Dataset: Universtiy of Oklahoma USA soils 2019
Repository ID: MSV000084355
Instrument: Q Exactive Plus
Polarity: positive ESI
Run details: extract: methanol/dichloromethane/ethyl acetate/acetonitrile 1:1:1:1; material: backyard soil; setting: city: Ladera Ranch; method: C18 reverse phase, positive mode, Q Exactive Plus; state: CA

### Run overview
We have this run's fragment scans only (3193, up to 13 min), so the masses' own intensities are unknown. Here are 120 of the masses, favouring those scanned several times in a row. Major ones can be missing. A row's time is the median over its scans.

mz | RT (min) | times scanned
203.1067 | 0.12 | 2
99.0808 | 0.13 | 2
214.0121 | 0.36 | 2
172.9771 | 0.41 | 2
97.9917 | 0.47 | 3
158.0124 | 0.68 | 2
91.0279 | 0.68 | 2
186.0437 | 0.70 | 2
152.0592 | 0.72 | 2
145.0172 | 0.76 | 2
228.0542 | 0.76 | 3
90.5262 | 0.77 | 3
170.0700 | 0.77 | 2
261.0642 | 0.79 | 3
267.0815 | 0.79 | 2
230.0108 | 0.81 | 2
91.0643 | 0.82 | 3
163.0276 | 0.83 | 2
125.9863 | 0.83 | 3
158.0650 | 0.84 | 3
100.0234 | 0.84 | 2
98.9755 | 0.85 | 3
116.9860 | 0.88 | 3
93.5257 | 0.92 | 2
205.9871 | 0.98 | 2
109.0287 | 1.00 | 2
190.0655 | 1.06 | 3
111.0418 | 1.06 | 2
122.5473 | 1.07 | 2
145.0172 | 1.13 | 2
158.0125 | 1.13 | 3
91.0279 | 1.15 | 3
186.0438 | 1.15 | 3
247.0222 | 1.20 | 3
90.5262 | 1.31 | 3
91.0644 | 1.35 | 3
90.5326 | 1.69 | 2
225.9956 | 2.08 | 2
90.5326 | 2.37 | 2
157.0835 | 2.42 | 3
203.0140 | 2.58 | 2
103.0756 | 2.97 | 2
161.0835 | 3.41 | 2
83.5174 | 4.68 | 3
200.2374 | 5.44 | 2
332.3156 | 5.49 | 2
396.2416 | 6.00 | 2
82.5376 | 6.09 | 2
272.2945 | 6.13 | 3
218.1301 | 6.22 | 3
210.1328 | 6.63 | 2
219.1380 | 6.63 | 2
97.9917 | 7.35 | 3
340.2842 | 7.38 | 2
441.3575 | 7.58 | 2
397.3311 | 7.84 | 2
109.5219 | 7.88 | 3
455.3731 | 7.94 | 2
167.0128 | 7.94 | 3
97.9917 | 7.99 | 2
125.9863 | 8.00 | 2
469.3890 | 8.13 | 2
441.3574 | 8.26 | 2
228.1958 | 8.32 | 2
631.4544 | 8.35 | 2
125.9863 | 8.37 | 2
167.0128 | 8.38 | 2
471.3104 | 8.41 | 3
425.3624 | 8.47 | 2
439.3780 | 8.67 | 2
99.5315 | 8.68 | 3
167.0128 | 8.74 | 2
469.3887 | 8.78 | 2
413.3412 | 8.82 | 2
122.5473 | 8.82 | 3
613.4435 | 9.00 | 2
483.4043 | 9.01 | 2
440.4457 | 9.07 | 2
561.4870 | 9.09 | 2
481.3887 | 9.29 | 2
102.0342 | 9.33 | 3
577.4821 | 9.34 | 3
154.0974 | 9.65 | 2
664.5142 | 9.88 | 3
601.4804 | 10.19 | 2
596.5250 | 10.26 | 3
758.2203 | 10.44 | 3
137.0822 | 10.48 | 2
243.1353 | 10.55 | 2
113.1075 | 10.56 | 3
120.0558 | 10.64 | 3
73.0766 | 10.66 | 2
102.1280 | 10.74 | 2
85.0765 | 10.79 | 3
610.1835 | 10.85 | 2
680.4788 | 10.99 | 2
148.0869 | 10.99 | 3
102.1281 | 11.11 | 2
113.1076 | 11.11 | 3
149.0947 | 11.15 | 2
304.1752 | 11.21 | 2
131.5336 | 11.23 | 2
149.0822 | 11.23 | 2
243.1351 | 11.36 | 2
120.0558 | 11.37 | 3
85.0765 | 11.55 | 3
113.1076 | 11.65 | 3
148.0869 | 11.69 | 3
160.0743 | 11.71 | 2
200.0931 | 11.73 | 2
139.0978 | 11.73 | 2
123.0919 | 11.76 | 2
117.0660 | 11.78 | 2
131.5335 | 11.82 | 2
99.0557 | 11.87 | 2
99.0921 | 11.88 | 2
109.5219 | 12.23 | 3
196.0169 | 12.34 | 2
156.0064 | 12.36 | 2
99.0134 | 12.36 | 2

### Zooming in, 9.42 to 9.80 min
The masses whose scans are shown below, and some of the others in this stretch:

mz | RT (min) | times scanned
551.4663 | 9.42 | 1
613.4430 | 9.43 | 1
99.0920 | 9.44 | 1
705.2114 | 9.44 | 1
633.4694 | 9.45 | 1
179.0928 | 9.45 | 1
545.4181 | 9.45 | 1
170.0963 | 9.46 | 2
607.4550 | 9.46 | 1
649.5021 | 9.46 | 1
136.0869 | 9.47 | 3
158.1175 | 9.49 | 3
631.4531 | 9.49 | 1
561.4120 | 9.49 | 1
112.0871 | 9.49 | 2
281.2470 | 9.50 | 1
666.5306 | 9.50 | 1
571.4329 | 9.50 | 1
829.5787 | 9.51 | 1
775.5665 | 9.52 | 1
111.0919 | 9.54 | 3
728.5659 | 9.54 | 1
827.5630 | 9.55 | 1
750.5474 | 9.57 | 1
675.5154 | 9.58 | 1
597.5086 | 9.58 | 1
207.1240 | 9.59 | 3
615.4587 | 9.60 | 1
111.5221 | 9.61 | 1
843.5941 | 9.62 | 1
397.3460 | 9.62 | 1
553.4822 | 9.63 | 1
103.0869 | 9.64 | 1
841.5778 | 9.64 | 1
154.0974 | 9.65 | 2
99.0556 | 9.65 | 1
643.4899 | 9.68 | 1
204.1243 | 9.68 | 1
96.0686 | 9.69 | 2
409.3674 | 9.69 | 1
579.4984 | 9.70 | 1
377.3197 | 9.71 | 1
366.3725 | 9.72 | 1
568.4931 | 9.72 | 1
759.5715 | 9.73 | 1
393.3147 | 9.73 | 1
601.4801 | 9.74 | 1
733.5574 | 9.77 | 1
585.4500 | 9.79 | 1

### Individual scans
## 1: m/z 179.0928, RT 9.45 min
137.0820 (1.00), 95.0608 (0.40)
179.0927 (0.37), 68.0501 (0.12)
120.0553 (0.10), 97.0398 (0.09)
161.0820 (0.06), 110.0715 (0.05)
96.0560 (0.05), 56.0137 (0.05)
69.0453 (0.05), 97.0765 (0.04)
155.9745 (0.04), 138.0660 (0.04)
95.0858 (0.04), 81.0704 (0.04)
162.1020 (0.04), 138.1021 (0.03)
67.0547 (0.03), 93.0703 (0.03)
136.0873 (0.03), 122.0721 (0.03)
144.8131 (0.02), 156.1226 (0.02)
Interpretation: Ion formula C8H11N4O+; adduct and structure open. (p = 1.00).
Fragment ions: 56.0137 = C2H2NO+; 68.0501 = C4H6N+; 69.0453 = C3H5N2+; 95.0608 = C5H7N2+ (C3H4N2O lost); 96.0560 = C4H6N3+ (C4H5NO lost); 97.0398 = C4H5N2O+ (C4H6N2 lost); 97.0765 = C5H9N2+ (C3H2N2O lost); 110.0715 = C5H8N3+ (C3H3NO lost); 120.0553 = C6H6N3+ (C2H5NO lost); 137.0820 = C6H9N4+ (C2H2O lost); 161.0820 = C8H9N4+ (H2O lost); 179.0927 = C8H11N4O+ (precursor)

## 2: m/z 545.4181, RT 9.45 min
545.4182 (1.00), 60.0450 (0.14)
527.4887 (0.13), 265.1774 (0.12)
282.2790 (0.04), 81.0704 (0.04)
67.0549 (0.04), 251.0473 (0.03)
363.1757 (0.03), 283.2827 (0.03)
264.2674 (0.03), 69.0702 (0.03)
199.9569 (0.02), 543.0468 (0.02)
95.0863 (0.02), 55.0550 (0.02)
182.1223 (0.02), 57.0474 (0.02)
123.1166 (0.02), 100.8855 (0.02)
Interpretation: Ion formula probably C32H58NaO5+. Another ion of the same compound would help confirm this.

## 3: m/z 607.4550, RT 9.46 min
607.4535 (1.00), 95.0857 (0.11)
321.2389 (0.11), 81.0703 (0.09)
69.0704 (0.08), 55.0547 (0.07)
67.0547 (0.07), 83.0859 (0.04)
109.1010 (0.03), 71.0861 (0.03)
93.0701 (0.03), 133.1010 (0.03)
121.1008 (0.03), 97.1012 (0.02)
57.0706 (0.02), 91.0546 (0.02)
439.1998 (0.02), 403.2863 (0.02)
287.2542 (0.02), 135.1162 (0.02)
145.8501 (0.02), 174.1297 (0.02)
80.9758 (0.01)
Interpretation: Fragments with one fitting formula: 133.1010 C10H13+, 121.1008 C9H13+, 109.1010 C8H13+, 97.1012 C7H13+, 95.0857 C7H11+, 93.0701 C7H9+, 91.0546 C7H7+, 83.0859 C6H11+, 81.0703 C6H9+, 71.0861 C5H11+, 69.0704 C5H9+, 67.0547 C5H7+, 57.0706 C4H9+, 55.0547 C4H7+. Often a marker: 91.0546 (benzyl or tropylium); isomers are possible. Formula: undetermined. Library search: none.

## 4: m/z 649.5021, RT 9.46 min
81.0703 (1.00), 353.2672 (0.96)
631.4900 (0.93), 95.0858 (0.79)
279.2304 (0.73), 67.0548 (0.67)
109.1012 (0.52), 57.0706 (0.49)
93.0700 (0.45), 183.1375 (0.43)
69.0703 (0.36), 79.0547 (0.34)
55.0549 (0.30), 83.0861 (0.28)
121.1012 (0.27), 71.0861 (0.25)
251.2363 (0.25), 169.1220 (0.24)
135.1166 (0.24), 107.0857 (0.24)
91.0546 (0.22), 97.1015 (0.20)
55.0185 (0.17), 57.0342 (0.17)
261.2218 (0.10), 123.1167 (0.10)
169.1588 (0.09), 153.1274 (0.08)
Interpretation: Ion formula probably C39H69O7+.
Fragment ions: 55.0185 = C3H3O+; 55.0549 = C4H7+; 57.0342 = C3H5O+; 57.0706 = C4H9+; 67.0548 = C5H7+; 69.0703 = C5H9+; 71.0861 = C5H11+; 79.0547 = C6H7+; 81.0703 = C6H9+; 83.0861 = C6H11+; 91.0546 = C7H7+; 93.0700 = C7H9+; 95.0858 = C7H11+; 97.1015 = C7H13+; 107.0857 = C8H11+; 109.1012 = C8H13+; 121.1012 = C9H13+; 123.1167 = C9H15+; 135.1166 = C10H15+; 153.1274 = C10H17O+; 169.1220 = C10H17O2+; 169.1588 = C11H21O+; 183.1375 = C11H19O2+; 261.2218 = C18H29O+

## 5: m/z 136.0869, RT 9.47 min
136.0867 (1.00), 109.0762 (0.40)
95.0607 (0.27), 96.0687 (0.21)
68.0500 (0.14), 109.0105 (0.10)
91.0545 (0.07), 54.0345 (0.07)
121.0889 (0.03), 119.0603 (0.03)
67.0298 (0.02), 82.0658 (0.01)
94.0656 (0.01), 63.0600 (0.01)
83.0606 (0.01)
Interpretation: Ion formula C7H10N3+; adduct and structure open. (p = 1.00).
Fragment ions: 54.0345 = C3H4N+ (C4H6N2 lost); 67.0298 = C3H3N2+ (C4H7N lost); 68.0500 = C4H6N+ (C3H4N2 lost); 95.0607 = C5H7N2+ (C2H3N lost); 109.0762 = C6H9N2+ (HCN lost); 119.0603 = C7H7N2+ (NH3 lost); 136.0867 = C7H10N3+ (precursor)

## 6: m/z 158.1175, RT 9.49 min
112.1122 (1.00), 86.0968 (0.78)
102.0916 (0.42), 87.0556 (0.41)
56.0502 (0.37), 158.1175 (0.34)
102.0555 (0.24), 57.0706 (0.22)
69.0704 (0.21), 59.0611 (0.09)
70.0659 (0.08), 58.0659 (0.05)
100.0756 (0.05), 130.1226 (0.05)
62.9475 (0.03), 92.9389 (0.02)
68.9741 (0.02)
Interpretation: C8H16NO2+; most likely C8H15NO2 as [M+H]+. No structure assigned. (p = 0.93).
Fragment ions: 56.0502 = C3H6N+; 57.0706 = C4H9+; 58.0659 = C3H8N+; 69.0704 = C5H9+ (C3H7NO2 lost); 70.0659 = C4H8N+ (C4H8O2 lost); 86.0968 = C5H12N+ (C3H4O2 lost); 100.0756 = C5H10NO+ (C3H6O lost); 102.0555 = C4H8NO2+ (C4H8 lost); 102.0916 = C5H12NO+ (C3H4O lost); 112.1122 = C7H14N+ (CH2O2 lost); 130.1226 = C7H16NO+ (CO lost); 158.1175 = C8H16NO2+ (precursor)

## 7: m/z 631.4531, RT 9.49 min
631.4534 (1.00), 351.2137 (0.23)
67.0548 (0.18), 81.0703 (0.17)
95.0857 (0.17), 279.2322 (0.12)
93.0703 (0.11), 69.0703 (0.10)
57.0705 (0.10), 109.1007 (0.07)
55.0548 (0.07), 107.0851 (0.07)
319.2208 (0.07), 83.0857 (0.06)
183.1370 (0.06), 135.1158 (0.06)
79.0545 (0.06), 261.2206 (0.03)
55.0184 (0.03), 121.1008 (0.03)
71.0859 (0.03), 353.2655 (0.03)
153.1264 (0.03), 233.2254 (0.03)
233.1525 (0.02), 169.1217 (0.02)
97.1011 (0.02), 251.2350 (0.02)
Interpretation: Fragments with one fitting formula: 107.0851 C8H11+, 97.1011 C7H13+, 95.0857 C7H11+, 93.0703 C7H9+, 83.0857 C6H11+, 81.0703 C6H9+, 79.0545 C6H7+, 71.0859 C5H11+, 69.0703 C5H9+, 67.0548 C5H7+, 57.0705 C4H9+, 55.0548 C4H7+, 55.0184 C3H3O+. Formula: undetermined. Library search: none.

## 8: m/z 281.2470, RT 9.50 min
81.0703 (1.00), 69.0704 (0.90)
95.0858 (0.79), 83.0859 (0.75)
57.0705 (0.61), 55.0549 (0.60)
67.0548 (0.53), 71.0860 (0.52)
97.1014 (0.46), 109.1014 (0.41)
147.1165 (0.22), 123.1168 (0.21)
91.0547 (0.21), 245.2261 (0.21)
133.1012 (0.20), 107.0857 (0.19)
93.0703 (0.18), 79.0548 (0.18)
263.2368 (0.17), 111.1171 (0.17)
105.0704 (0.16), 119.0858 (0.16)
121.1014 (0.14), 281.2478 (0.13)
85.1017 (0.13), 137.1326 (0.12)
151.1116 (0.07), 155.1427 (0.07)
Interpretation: Ion formula C18H33O2+; adduct and structure open. (p = 1.00). Class: Fatty Acyls.
Fragment ions: 55.0549 = C4H7+; 57.0705 = C4H9+; 67.0548 = C5H7+; 69.0704 = C5H9+; 71.0860 = C5H11+; 79.0548 = C6H7+; 81.0703 = C6H9+; 83.0859 = C6H11+; 85.1017 = C6H13+; 91.0547 = C7H7+; 93.0703 = C7H9+; 95.0858 = C7H11+; 97.1014 = C7H13+; 105.0704 = C8H9+; 107.0857 = C8H11+; 109.1014 = C8H13+; 111.1171 = C8H15+; 119.0858 = C9H11+; 121.1014 = C9H13+; 123.1168 = C9H15+; 133.1012 = C10H13+; 137.1326 = C10H17+; 147.1165 = C11H15+; 151.1116 = C10H15O+; 155.1427 = C10H19O+; 245.2261 = C18H29+ (2 H2O lost); 263.2368 = C18H31O+ (H2O lost); 281.2478 = C18H33O2+ (precursor)

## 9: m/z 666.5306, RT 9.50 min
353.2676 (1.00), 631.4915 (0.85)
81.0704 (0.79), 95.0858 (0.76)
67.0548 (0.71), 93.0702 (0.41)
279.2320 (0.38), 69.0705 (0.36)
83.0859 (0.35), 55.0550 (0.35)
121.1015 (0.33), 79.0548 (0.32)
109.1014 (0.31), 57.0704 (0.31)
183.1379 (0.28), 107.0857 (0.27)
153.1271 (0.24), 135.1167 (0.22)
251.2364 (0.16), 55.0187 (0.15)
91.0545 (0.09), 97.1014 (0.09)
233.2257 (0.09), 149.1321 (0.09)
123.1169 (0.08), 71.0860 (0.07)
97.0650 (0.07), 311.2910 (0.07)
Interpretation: Ion formula probably C39H72NO7+. (p = 0.82). Class: Glycerolipids.
Fragment ions: 55.0187 = C3H3O+; 55.0550 = C4H7+; 57.0704 = C4H9+; 67.0548 = C5H7+; 69.0705 = C5H9+; 71.0860 = C5H11+; 79.0548 = C6H7+; 81.0704 = C6H9+; 83.0859 = C6H11+; 91.0545 = C7H7+; 93.0702 = C7H9+; 95.0858 = C7H11+; 97.0650 = C6H9O+; 97.1014 = C7H13+; 107.0857 = C8H11+; 109.1014 = C8H13+; 121.1015 = C9H13+; 123.1169 = C9H15+; 135.1167 = C10H15+; 149.1321 = C11H17+; 153.1271 = C10H17O+; 183.1379 = C11H19O2+; 279.2320 = C18H31O2+

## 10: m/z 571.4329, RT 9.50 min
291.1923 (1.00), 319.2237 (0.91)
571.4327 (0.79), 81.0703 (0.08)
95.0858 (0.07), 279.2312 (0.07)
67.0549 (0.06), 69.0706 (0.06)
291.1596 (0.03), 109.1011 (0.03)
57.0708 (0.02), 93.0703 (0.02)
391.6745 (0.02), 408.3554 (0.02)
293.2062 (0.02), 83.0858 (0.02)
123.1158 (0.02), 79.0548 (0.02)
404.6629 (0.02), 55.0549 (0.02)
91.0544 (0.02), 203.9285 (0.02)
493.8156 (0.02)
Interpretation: Fragments with one fitting formula: 95.0858 C7H11+, 81.0703 C6H9+, 69.0706 C5H9+, 67.0549 C5H7+. Formula: undetermined. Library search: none.

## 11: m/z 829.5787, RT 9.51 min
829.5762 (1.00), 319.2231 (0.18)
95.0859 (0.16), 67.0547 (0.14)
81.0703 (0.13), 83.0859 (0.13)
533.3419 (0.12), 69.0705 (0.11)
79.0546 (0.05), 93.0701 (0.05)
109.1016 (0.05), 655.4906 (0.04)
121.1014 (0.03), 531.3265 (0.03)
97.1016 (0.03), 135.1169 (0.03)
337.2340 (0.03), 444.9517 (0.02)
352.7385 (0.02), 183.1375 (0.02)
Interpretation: Fragments with one fitting formula: 135.1169 C10H15+, 121.1014 C9H13+, 109.1016 C8H13+, 97.1016 C7H13+, 95.0859 C7H11+, 93.0701 C7H9+, 83.0859 C6H11+, 81.0703 C6H9+, 79.0546 C6H7+, 69.0705 C5H9+, 67.0547 C5H7+. Formula: undetermined. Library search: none.

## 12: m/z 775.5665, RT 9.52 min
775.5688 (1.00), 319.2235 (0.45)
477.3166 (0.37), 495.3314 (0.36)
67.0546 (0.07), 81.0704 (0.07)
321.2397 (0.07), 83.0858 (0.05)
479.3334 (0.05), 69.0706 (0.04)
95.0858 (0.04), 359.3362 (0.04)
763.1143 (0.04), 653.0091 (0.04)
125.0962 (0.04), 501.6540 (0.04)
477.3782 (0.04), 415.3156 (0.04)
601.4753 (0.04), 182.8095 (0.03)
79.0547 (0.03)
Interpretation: Fragments with one fitting formula: 125.0962 C8H13O+, 95.0858 C7H11+, 83.0858 C6H11+, 81.0704 C6H9+, 79.0547 C6H7+, 69.0706 C5H9+, 67.0546 C5H7+. Formula: undetermined. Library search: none.

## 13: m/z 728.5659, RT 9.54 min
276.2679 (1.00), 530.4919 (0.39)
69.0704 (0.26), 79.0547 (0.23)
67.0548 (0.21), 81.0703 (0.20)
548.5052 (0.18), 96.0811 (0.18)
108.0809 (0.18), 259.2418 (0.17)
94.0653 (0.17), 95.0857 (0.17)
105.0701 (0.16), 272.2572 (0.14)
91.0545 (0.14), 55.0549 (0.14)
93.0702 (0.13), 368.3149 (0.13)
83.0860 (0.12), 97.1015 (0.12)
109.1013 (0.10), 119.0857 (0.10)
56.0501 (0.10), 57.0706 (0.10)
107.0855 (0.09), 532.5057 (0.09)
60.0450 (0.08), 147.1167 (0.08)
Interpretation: Ion formula C41H78NO9+; adduct and structure open. (p = 0.99). Class: Sphingolipids.
Fragment ions: 55.0549 = C4H7+; 56.0501 = C3H6N+; 57.0706 = C4H9+; 60.0450 = C2H6NO+; 67.0548 = C5H7+; 69.0704 = C5H9+; 79.0547 = C6H7+; 81.0703 = C6H9+; 83.0860 = C6H11+; 91.0545 = C7H7+; 93.0702 = C7H9+; 94.0653 = C6H8N+; 95.0857 = C7H11+; 96.0811 = C6H10N+; 97.1015 = C7H13+; 105.0701 = C8H9+; 107.0855 = C8H11+; 108.0809 = C7H10N+; 109.1013 = C8H13+; 119.0857 = C9H11+; 147.1167 = C11H15+; 259.2418 = C19H31+; 548.5052 = C35H66NO3+

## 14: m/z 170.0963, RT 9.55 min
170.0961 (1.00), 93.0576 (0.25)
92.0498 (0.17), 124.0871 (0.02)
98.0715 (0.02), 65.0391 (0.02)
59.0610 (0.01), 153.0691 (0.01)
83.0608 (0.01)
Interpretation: Ion formula C12H12N+; adduct and structure open. (p = 1.00). Class: Benzene and substituted derivatives.
Fragment ions: 65.0391 = C5H5+; 92.0498 = C6H6N+ (C6H6 lost); 93.0576 = C6H7N+•; 170.0961 = C12H12N+ (precursor)

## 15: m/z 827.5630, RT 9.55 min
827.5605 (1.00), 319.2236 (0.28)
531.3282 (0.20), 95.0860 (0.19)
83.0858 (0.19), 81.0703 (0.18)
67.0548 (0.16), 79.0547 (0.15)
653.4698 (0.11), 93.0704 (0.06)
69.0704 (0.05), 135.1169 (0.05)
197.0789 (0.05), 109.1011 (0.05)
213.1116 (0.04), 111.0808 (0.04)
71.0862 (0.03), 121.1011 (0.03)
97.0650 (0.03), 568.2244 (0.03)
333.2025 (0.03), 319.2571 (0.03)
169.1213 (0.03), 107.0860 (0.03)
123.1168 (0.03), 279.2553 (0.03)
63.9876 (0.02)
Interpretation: Fragments with one fitting formula: 135.1169 C10H15+, 123.1168 C9H15+, 121.1011 C9H13+, 111.0808 C7H11O+, 109.1011 C8H13+, 107.0860 C8H11+, 97.0650 C6H9O+, 95.0860 C7H11+, 93.0704 C7H9+, 83.0858 C6H11+, 81.0703 C6H9+, 79.0547 C6H7+, 71.0862 C5H11+, 69.0704 C5H9+, 67.0548 C5H7+. Formula: undetermined. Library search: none.

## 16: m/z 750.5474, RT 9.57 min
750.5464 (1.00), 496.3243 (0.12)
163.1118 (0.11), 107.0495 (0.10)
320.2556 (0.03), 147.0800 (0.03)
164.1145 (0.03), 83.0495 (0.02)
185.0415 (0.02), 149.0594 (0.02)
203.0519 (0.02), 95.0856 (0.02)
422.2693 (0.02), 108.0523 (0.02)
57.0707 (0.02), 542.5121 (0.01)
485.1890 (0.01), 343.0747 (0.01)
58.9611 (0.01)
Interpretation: Probably HexCer 35:2;O3, C41H77NO9, as [M+Na]+. Another ion of the same compound would help confirm this. (p = 0.88).
Fragment ions: 57.0707 = C4H9+; 83.0495 = C5H7O+; 95.0856 = C7H11+; 107.0495 = C7H7O+; 147.0800 = C10H11O+; 149.0594 = C9H9O2+; 163.1118 = C11H15O+; 185.0415 = C6H10NaO5+; 320.2556 = C18H35NNaO2+; 496.3243 = C25H47NNaO7+; 750.5464 = C41H77NNaO9+ (precursor)

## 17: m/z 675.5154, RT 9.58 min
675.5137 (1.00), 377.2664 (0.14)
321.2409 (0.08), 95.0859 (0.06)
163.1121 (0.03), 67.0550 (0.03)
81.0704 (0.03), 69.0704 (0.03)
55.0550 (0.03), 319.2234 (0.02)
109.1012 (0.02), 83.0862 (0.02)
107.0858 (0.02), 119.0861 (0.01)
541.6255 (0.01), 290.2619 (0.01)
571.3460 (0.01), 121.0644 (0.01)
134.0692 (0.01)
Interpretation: Fragments with one fitting formula: 163.1121 C11H15O+, 119.0861 C9H11+, 109.1012 C8H13+, 107.0858 C8H11+, 95.0859 C7H11+, 83.0862 C6H11+, 81.0704 C6H9+, 69.0704 C5H9+. Formula: undetermined. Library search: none.

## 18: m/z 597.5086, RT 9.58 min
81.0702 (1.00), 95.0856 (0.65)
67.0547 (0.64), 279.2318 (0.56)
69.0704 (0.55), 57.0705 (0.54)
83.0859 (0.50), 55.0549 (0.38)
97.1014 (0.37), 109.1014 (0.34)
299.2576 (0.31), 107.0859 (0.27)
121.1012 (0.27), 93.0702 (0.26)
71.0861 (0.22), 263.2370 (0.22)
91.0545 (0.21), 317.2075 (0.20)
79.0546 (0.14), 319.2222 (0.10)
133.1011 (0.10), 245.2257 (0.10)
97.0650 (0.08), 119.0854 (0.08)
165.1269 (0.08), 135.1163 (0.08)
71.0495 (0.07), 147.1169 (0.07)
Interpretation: Ion formula probably C36H69O6+.
Fragment ions: 55.0549 = C4H7+; 57.0705 = C4H9+; 67.0547 = C5H7+; 69.0704 = C5H9+; 71.0495 = C4H7O+; 71.0861 = C5H11+; 79.0546 = C6H7+; 81.0702 = C6H9+; 83.0859 = C6H11+; 91.0545 = C7H7+; 93.0702 = C7H9+; 95.0856 = C7H11+; 97.0650 = C6H9O+; 97.1014 = C7H13+; 107.0859 = C8H11+; 109.1014 = C8H13+; 119.0854 = C9H11+; 121.1012 = C9H13+; 133.1011 = C10H13+; 135.1163 = C10H15+; 147.1169 = C11H15+; 165.1269 = C11H17O+; 263.2370 = C18H31O+; 279.2318 = C18H31O2+; 299.2576 = C18H35O3+

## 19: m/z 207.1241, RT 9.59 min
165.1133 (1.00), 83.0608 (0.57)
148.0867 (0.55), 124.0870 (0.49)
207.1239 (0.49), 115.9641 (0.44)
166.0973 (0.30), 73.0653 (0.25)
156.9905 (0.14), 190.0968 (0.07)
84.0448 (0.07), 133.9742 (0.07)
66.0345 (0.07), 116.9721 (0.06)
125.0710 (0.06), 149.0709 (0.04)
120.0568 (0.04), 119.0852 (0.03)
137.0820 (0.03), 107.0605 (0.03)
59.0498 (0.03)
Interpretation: Ion formula C10H15N4O+; adduct and structure open. (p = 0.95).
Fragment ions: 66.0345 = C4H4N+; 73.0653 = C4H9O+; 83.0608 = C4H7N2+; 84.0448 = C4H6NO+; 124.0870 = C6H10N3+ (C4H5NO lost); 125.0710 = C6H9N2O+ (C4H6N2 lost); 148.0867 = C8H10N3+ (C2H5NO lost); 165.1133 = C8H13N4+ (C2H2O lost); 166.0973 = C8H12N3O+ (C2H3N lost); 207.1239 = C10H15N4O+ (precursor)

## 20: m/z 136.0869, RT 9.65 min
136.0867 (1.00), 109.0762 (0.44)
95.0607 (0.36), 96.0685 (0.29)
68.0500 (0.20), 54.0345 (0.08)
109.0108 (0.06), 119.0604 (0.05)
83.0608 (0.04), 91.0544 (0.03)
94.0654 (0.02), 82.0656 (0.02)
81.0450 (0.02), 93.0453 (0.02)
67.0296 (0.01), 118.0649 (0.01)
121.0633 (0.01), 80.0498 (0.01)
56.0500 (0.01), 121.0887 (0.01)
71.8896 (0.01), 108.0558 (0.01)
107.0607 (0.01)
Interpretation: Ion formula C7H10N3+; adduct and structure open. (p = 1.00).
Fragment ions: 54.0345 = C3H4N+ (C4H6N2 lost); 68.0500 = C4H6N+ (C3H4N2 lost); 81.0450 = C4H5N2+ (C3H5N lost); 82.0656 = C5H8N+ (C2H2N2 lost); 83.0608 = C4H7N2+ (C3H3N lost); 94.0654 = C6H8N+ (CH2N2 lost); 95.0607 = C5H7N2+ (C2H3N lost); 109.0762 = C6H9N2+ (HCN lost); 119.0604 = C7H7N2+ (NH3 lost); 136.0867 = C7H10N3+ (precursor)

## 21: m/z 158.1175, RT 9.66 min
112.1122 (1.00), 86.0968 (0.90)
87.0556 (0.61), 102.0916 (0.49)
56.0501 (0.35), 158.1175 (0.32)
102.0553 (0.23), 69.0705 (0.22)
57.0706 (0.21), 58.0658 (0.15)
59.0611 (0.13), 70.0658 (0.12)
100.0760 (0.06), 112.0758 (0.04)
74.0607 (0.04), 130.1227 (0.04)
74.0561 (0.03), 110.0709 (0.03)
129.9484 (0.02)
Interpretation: C8H16NO2+; most likely C8H15NO2 as [M+H]+. No structure assigned. (p = 0.93).
Fragment ions: 56.0501 = C3H6N+; 57.0706 = C4H9+; 58.0658 = C3H8N+; 69.0705 = C5H9+ (C3H7NO2 lost); 70.0658 = C4H8N+ (C4H8O2 lost); 86.0968 = C5H12N+ (C3H4O2 lost); 100.0760 = C5H10NO+ (C3H6O lost); 102.0553 = C4H8NO2+ (C4H8 lost); 102.0916 = C5H12NO+ (C3H4O lost); 112.1122 = C7H14N+ (CH2O2 lost); 158.1175 = C8H16NO2+ (precursor)

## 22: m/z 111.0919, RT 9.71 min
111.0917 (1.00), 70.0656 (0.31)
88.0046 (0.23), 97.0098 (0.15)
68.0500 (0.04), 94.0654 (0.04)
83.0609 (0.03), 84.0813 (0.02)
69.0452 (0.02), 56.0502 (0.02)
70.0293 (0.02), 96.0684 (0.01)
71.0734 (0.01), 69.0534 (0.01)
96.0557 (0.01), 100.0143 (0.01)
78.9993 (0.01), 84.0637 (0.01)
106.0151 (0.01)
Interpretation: Ion formula C6H11N2+; adduct and structure open. (p = 1.00).
Fragment ions: 56.0502 = C3H6N+ (C3H5N lost); 68.0500 = C4H6N+ (C2H5N lost); 69.0452 = C3H5N2+ (C3H6 lost); 70.0656 = C4H8N+ (C2H3N lost); 83.0609 = C4H7N2+ (C2H4 lost); 84.0813 = C5H10N+ (HCN lost); 94.0654 = C6H8N+ (NH3 lost); 111.0917 = C6H11N2+ (precursor)

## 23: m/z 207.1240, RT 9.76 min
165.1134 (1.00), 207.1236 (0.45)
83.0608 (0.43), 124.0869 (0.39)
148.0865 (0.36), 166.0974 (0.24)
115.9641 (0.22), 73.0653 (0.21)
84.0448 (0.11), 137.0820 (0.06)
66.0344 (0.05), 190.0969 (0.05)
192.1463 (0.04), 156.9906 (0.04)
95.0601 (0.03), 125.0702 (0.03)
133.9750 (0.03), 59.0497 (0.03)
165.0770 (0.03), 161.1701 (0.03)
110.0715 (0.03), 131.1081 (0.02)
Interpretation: Ion formula C10H15N4O+; adduct and structure open. (p = 0.95).
Fragment ions: 66.0344 = C4H4N+; 73.0653 = C4H9O+; 83.0608 = C4H7N2+; 84.0448 = C4H6NO+; 124.0869 = C6H10N3+ (C4H5NO lost); 137.0820 = C6H9N4+ (C4H6O lost); 148.0865 = C8H10N3+ (C2H5NO lost); 165.1134 = C8H13N4+ (C2H2O lost); 166.0974 = C8H12N3O+ (C2H3N lost); 190.0969 = C10H12N3O+ (NH3 lost); 207.1236 = C10H15N4O+ (precursor)

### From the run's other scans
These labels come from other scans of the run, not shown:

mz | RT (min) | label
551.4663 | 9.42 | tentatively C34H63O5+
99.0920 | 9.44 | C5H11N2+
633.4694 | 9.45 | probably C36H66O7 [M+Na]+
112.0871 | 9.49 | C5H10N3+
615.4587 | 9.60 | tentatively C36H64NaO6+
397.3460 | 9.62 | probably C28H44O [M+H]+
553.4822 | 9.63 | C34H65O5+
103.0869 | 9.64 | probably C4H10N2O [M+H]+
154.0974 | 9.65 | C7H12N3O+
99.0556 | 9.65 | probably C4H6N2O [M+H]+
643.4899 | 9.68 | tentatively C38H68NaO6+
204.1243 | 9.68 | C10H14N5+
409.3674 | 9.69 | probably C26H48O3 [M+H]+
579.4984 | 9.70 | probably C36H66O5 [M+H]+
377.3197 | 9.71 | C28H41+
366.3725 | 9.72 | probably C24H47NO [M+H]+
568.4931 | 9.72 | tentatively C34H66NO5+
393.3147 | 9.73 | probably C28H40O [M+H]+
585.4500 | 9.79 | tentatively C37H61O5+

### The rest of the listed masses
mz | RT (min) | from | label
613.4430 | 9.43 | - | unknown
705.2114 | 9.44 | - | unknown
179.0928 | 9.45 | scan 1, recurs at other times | C8H11N4O+ (perhaps background, or a peak's tail)
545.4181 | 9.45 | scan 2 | tentatively C32H58NaO5+
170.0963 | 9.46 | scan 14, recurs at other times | C12H12N+ (perhaps background, or a peak's tail)
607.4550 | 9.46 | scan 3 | unknown
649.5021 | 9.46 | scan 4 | tentatively C39H69O7+
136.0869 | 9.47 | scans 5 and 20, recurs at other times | C7H10N3+ (perhaps background, or a peak's tail)
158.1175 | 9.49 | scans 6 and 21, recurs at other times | probably C8H15NO2 [M+H]+ (perhaps background, or a peak's tail)
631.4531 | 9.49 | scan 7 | unknown
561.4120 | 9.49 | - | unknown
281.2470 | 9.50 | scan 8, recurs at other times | C18H33O2+ (perhaps background, or a peak's tail)
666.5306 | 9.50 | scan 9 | tentatively C39H72NO7+
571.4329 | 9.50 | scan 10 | unknown
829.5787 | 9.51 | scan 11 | unknown
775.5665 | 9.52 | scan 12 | unknown
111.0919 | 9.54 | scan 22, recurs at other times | C6H11N2+ (perhaps background, or a peak's tail)
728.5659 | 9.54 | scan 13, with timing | probably [M+H]+ of the molecule that gives 750.5474 (likely HexCer 35:2;O3)
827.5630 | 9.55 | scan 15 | unknown
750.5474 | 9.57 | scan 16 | likely HexCer 35:2;O3, C41H77NO9 [M+Na]+
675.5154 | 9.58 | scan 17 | unknown
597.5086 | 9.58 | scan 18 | tentatively C36H69O6+
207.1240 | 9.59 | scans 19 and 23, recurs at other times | C10H15N4O+ (perhaps background, or a peak's tail)
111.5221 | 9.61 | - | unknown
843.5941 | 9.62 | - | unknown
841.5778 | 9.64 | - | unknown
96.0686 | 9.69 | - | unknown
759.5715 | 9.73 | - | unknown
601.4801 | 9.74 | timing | probably [M+Na]+ of the molecule that gives 579.4984 (C36H66O5)
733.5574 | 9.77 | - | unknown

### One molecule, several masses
- At 9.57 min, 2 masses probably come from one molecule, likely HexCer 35:2;O3 (C41H77NO9): 750.5474 [M+Na]+ and 728.5659 [M+H]+.
- At 9.70 min, 2 masses probably come from one molecule, C36H66O5: 579.4984 [M+H]+ and 601.4801 [M+Na]+.